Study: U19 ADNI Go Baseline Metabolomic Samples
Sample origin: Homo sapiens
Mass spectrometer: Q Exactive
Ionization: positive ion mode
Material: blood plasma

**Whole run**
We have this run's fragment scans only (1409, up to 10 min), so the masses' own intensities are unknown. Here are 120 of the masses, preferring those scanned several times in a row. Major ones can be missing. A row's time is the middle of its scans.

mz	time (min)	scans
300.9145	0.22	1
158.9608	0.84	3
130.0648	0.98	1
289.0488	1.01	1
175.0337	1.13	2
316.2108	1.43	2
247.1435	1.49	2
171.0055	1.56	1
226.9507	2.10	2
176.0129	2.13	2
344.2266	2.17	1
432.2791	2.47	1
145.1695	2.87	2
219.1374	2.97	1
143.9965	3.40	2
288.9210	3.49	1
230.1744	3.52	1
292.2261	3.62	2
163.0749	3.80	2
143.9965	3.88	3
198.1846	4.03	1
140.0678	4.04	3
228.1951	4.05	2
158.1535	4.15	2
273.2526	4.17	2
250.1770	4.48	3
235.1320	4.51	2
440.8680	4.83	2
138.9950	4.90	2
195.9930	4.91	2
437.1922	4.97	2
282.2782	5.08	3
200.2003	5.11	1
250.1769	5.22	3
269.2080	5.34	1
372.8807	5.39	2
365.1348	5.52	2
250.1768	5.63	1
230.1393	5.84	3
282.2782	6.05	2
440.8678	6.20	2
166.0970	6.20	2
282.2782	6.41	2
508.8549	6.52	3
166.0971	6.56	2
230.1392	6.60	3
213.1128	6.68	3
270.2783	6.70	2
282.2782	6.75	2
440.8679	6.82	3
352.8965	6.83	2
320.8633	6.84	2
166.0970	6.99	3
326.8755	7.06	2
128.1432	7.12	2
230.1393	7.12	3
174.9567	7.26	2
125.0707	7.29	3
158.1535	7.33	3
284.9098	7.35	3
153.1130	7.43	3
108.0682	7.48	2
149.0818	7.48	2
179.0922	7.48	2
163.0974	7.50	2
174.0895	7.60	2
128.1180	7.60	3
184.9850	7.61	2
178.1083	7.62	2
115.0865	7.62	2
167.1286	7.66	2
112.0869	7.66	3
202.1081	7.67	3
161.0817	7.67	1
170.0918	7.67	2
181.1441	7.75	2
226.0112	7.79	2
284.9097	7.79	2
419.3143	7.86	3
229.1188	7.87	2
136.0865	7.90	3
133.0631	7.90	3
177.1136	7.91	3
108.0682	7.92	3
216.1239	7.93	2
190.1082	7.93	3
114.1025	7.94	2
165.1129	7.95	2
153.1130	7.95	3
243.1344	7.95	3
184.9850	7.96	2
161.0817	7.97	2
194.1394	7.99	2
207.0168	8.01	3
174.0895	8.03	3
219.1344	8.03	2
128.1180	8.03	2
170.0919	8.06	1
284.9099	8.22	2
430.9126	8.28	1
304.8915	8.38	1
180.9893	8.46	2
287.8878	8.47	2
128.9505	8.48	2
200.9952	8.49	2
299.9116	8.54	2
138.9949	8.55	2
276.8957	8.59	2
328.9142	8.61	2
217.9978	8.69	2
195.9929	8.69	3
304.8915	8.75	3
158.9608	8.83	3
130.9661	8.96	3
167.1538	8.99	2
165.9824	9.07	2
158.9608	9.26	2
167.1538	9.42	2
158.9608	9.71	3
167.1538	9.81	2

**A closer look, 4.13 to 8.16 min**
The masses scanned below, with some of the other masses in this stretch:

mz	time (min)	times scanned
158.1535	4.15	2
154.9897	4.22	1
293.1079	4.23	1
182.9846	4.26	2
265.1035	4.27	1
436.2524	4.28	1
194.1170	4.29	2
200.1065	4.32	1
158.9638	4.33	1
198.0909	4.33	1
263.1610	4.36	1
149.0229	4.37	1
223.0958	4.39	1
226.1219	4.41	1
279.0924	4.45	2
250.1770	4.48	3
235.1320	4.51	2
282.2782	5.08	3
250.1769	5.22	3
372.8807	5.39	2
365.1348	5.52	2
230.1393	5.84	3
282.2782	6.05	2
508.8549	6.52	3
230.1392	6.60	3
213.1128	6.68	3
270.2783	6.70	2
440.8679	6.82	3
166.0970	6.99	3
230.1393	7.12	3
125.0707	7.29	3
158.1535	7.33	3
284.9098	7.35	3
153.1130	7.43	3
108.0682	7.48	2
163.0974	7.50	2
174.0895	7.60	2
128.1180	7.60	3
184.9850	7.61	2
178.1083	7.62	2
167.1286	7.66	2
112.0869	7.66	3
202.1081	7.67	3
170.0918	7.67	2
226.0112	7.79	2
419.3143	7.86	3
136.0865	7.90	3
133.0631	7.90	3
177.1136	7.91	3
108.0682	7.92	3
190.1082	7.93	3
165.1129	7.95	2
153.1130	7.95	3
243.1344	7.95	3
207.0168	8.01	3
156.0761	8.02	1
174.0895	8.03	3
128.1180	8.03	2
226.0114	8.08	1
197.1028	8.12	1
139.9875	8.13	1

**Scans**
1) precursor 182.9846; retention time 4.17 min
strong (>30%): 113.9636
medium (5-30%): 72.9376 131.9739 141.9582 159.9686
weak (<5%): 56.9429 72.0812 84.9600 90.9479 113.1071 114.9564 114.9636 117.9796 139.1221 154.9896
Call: Likely inorganic or metal-containing ion. Estimated probability 0.80.

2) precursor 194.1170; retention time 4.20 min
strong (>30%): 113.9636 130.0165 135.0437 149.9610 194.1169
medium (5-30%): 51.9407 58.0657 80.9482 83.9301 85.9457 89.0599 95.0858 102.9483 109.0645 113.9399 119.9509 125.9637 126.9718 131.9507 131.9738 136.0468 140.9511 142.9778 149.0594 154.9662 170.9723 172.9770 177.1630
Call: Ion formula C11H16NO2+; adduct and structure open. A better scan would help confirm this. Some main peaks are unassigned, so the spectrum may be mixed.

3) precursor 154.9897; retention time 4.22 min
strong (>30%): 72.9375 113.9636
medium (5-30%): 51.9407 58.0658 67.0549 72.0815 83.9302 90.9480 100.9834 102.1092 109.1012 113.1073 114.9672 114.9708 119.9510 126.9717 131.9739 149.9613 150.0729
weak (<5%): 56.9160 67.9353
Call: Likely inorganic or metal-containing ion. Estimated probability 0.80.

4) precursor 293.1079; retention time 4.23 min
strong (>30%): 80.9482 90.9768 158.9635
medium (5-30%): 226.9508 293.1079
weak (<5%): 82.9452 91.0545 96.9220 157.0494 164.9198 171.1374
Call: Likely inorganic or metal-containing ion. Estimated probability 0.80.

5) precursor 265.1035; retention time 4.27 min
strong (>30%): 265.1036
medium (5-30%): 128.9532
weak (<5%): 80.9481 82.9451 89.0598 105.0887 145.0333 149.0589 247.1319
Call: Likely inorganic or metal-containing ion. Estimated probability 0.80.

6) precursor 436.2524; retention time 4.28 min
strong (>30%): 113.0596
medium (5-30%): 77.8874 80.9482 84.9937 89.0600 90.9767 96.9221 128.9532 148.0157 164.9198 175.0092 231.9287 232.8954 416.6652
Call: Tentatively C=C(C)C(=O)OCCOCCOCCOCCOCCOCCOC(=O)C(=C)C (C20H34O9, [M+NH4]+). Some main peaks are unassigned, so the spectrum may be mixed.

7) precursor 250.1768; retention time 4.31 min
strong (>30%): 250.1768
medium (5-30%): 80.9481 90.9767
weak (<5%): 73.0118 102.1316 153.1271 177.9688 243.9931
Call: Ion formula C13H25NNaO2+; adduct and structure open. Another ion of the same compound would help confirm this.

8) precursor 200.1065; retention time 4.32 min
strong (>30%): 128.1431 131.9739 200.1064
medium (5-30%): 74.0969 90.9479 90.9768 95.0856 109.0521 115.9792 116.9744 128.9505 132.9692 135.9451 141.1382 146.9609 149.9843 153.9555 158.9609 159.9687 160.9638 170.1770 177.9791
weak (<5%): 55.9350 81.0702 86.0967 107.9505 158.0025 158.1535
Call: Ion formula probably C13H14NO+. Another ion of the same compound would help confirm this. Some main peaks are unassigned, so the spectrum may be mixed.

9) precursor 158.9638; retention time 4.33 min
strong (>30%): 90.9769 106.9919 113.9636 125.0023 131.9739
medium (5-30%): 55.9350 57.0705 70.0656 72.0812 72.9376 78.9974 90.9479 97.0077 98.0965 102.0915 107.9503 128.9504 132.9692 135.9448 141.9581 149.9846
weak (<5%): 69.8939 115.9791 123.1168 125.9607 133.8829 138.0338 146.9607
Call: Likely salt cluster ion. Estimated probability 0.80.

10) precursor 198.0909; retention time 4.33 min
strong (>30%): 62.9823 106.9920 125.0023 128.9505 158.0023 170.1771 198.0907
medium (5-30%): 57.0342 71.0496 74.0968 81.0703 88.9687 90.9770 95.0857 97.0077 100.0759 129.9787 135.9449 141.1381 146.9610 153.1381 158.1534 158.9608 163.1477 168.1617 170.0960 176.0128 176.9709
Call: Precursor loses CO to 170.0960. By mass alone: 170.0960 C12H12N+, 95.0857 C7H11+.

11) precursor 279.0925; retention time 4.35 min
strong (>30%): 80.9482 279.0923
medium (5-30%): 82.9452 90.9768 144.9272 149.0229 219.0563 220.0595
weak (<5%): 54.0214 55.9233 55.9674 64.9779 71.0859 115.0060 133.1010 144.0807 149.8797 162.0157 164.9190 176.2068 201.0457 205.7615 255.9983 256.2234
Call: Ion formula C18H16OP+; adduct and structure open. A better scan would help confirm this.

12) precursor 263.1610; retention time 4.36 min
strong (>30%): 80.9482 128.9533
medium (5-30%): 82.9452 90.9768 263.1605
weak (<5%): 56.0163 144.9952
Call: Likely inorganic or metal-containing ion. Estimated probability 0.80.

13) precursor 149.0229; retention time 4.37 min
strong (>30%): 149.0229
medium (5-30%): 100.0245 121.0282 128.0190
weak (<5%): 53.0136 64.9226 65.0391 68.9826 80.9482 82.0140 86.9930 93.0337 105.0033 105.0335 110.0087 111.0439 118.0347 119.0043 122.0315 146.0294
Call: Ion formula C8H5O3+; adduct and structure open. Possibly formed in the source.

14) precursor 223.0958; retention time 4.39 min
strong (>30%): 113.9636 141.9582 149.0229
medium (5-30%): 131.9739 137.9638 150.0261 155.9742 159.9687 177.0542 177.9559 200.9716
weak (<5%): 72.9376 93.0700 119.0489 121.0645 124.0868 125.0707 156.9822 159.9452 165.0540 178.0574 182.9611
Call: C12H14O4, seen as [M+H]+; assigned to Diethyl phthalate, CCOC(=O)c1ccccc1C(=O)OCC. Some main peaks are unassigned, so the spectrum may be mixed.

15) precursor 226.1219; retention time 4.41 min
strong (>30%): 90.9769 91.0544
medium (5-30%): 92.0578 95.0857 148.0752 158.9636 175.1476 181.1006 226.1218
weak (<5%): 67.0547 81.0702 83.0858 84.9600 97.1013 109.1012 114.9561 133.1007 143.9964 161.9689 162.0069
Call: Ion formula probably C15H16NO+. Some main peaks are unassigned, so the spectrum may be mixed.

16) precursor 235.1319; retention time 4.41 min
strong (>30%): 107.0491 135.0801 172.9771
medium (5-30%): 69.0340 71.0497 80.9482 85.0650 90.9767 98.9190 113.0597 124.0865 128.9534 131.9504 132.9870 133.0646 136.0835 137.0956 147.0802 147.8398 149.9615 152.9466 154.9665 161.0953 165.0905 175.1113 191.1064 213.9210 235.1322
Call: Likely formula C14H18O3 ([M+H]+, ion C14H19O3+). Estimated probability 0.80.
Annotated peaks:
- 235.1322 C14H19O3+ (precursor)
- 191.1064 C12H15O2+ (C2H4O lost)
- 175.1113 C12H15O+ (C2H4O2 lost)
- 165.0905 C10H13O2+ (C4H6O lost)
- 161.0953 C11H13O+ (C3H6O2 lost)
- 147.0802 C10H11O+ (C4H8O2 lost)
- 137.0956 C9H13O+ (C5H6O2 lost)
- 135.0801 C9H11O+
- 133.0646 C9H9O+
- 113.0597 C6H9O2+
- 107.0491 C7H7O+
- 85.0650 C5H9O+
- 71.0497 C4H7O+
- 69.0340 C4H5O+

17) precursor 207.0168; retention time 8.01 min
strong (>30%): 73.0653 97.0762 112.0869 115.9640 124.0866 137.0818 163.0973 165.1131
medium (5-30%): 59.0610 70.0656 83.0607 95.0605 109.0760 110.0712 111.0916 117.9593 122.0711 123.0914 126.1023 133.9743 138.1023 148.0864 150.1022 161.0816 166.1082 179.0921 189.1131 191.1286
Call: By mass alone: 95.0605 C5H7N2+, 83.0607 C4H7N2+.

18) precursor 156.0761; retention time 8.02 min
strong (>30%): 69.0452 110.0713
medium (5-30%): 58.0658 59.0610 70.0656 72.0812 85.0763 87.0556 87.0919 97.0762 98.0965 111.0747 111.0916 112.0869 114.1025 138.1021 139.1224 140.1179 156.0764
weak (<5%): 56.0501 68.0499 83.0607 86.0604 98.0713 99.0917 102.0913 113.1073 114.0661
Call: Tentatively histidine, NC(Cc1c[nH]cn1)C(=O)O (C6H9N3O2, [M+H]+). Estimated probability 0.63.
Annotated peaks:
- 156.0764 C6H10N3O2+ (precursor)
- 112.0869 C5H10N3+ (CO2 lost)
- 110.0713 C5H8N3+ (CH2O2 lost)
- 98.0713 C4H8N3+ (C2H2O2 lost)
- 97.0762 C5H9N2+ (CHNO2 lost)
- 87.0556 C3H7N2O+ (C3H3NO lost)
- 86.0604 C4H8NO+ (C2H2N2O lost)
- 85.0763 C4H9N2+ (C2HNO2 lost)
- 83.0607 C4H7N2+ (C2H3NO2 lost)
- 72.0812 C4H10N+ (C2N2O2 lost)
- 70.0656 C4H8N+ (C2H2N2O2 lost)
- 69.0452 C3H5N2+ (C3H5NO2 lost)
- 59.0610 C2H7N2+ (C4H3NO2 lost)
- 58.0658 C3H8N+ (C3H2N2O2 lost)
- 56.0501 C3H6N+
Ranked candidates for C6H9N3O2 [M+H]+:
- histidine, NC(Cc1c[nH]cn1)C(=O)O, p=63%
- other, p=37%

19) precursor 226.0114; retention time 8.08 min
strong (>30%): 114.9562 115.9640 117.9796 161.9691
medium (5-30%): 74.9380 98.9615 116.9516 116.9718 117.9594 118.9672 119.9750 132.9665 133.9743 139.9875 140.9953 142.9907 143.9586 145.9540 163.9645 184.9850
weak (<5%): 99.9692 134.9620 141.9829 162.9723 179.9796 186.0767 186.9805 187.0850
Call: Likely inorganic or metal-containing ion. Estimated probability 0.80.

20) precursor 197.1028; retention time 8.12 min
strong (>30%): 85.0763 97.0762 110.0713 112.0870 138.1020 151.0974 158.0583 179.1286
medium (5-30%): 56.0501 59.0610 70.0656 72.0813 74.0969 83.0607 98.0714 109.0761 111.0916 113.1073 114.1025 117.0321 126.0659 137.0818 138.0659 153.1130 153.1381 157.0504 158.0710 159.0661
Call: Ion formula probably C8H13N4O2+. Estimated probability 0.88.
Annotated peaks:
- 153.1130 C7H13N4+ (CO2 lost)
- 151.0974 C7H11N4+ (CH2O2 lost)
- 138.1020 C7H12N3+ (CHNO2 lost)
- 138.0659 C6H8N3O+ (C2H5NO lost)
- 137.0818 C6H9N4+ (C2H4O2 lost)
- 126.0659 C5H8N3O+ (C3H5NO lost)
- 114.1025 C5H12N3+ (C3HNO2 lost)
- 113.1073 C6H13N2+ (C2N2O2 lost)
- 112.0870 C5H10N3+ (C3H3NO2 lost)
- 111.0916 C6H11N2+ (C2H2N2O2 lost)
- 110.0713 C5H8N3+ (C3H5NO2 lost)
- 109.0761 C6H9N2+ (C2H4N2O2 lost)
- 98.0714 C4H8N3+ (C4H5NO2 lost)
- 97.0762 C5H9N2+
- 85.0763 C4H9N2+
- 83.0607 C4H7N2+
- 72.0813 C4H10N+
- 70.0656 C4H8N+
- 59.0610 C2H7N2+
- 56.0501 C3H6N+

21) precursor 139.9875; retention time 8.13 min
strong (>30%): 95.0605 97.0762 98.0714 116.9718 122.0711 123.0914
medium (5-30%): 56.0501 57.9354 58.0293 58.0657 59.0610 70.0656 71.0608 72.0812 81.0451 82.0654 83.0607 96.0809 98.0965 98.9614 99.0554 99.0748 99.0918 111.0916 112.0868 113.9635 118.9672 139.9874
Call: Likely inorganic or metal-containing ion. A better scan would help confirm this. Estimated probability 0.78.

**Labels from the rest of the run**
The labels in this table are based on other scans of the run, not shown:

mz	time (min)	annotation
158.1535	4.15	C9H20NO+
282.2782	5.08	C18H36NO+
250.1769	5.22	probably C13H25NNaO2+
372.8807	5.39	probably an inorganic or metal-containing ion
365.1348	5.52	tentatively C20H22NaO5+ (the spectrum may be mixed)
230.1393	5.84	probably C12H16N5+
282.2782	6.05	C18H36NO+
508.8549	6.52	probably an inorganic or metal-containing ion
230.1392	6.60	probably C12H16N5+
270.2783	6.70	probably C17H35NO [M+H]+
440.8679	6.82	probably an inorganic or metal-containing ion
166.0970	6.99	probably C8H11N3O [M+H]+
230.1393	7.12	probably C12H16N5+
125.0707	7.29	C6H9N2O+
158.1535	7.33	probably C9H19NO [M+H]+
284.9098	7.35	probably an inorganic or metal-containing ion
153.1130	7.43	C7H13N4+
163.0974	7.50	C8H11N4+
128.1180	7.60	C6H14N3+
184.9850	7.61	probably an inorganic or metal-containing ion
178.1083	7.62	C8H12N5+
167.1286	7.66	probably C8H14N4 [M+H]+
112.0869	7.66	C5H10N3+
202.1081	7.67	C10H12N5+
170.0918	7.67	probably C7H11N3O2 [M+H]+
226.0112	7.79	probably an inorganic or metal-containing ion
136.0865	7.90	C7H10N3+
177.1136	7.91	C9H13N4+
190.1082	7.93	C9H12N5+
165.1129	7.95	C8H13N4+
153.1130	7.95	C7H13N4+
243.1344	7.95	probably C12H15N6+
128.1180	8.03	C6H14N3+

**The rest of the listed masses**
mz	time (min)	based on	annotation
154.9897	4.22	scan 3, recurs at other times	probably an inorganic or metal-containing ion (perhaps background, or a peak's tail)
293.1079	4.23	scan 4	probably an inorganic or metal-containing ion
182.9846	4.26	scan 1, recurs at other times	probably an inorganic or metal-containing ion (perhaps background, or a peak's tail)
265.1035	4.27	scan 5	probably an inorganic or metal-containing ion
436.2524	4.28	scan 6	tentatively C=C(C)C(=O)OCCOCCOCCOCCOCCOCCOC(=O)C(=C)C, C20H34O9 [M+NH4]+ (the spectrum may be mixed), usually a lab contaminant
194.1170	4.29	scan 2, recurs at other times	probably C11H16NO2+ (the spectrum may be mixed) (perhaps background, or a peak's tail)
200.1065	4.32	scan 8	tentatively C13H14NO+ (the spectrum may be mixed)
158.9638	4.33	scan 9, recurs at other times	probably a salt cluster ion (perhaps background, or a peak's tail)
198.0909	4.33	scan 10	unknown
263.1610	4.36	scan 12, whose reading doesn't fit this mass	unknown
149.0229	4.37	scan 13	probably C8H5O3+
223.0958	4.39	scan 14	likely Diethyl phthalate, C12H14O4 [M+H]+ (the spectrum may be mixed), usually a lab contaminant
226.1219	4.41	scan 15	tentatively C15H16NO+ (the spectrum may be mixed)
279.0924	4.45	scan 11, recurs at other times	probably C18H16OP+ (perhaps background, or a peak's tail)
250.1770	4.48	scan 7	probably C13H25NNaO2+
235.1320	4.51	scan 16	probably C14H18O3 [M+H]+
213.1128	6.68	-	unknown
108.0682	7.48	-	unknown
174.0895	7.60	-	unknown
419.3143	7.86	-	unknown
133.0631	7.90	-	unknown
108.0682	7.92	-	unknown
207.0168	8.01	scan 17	unknown
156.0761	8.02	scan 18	tentatively histidine, C6H9N3O2 [M+H]+
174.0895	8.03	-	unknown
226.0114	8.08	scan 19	probably an inorganic or metal-containing ion
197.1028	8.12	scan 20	tentatively C8H13N4O2+
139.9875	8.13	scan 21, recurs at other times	probably an inorganic or metal-containing ion (perhaps background, or a peak's tail)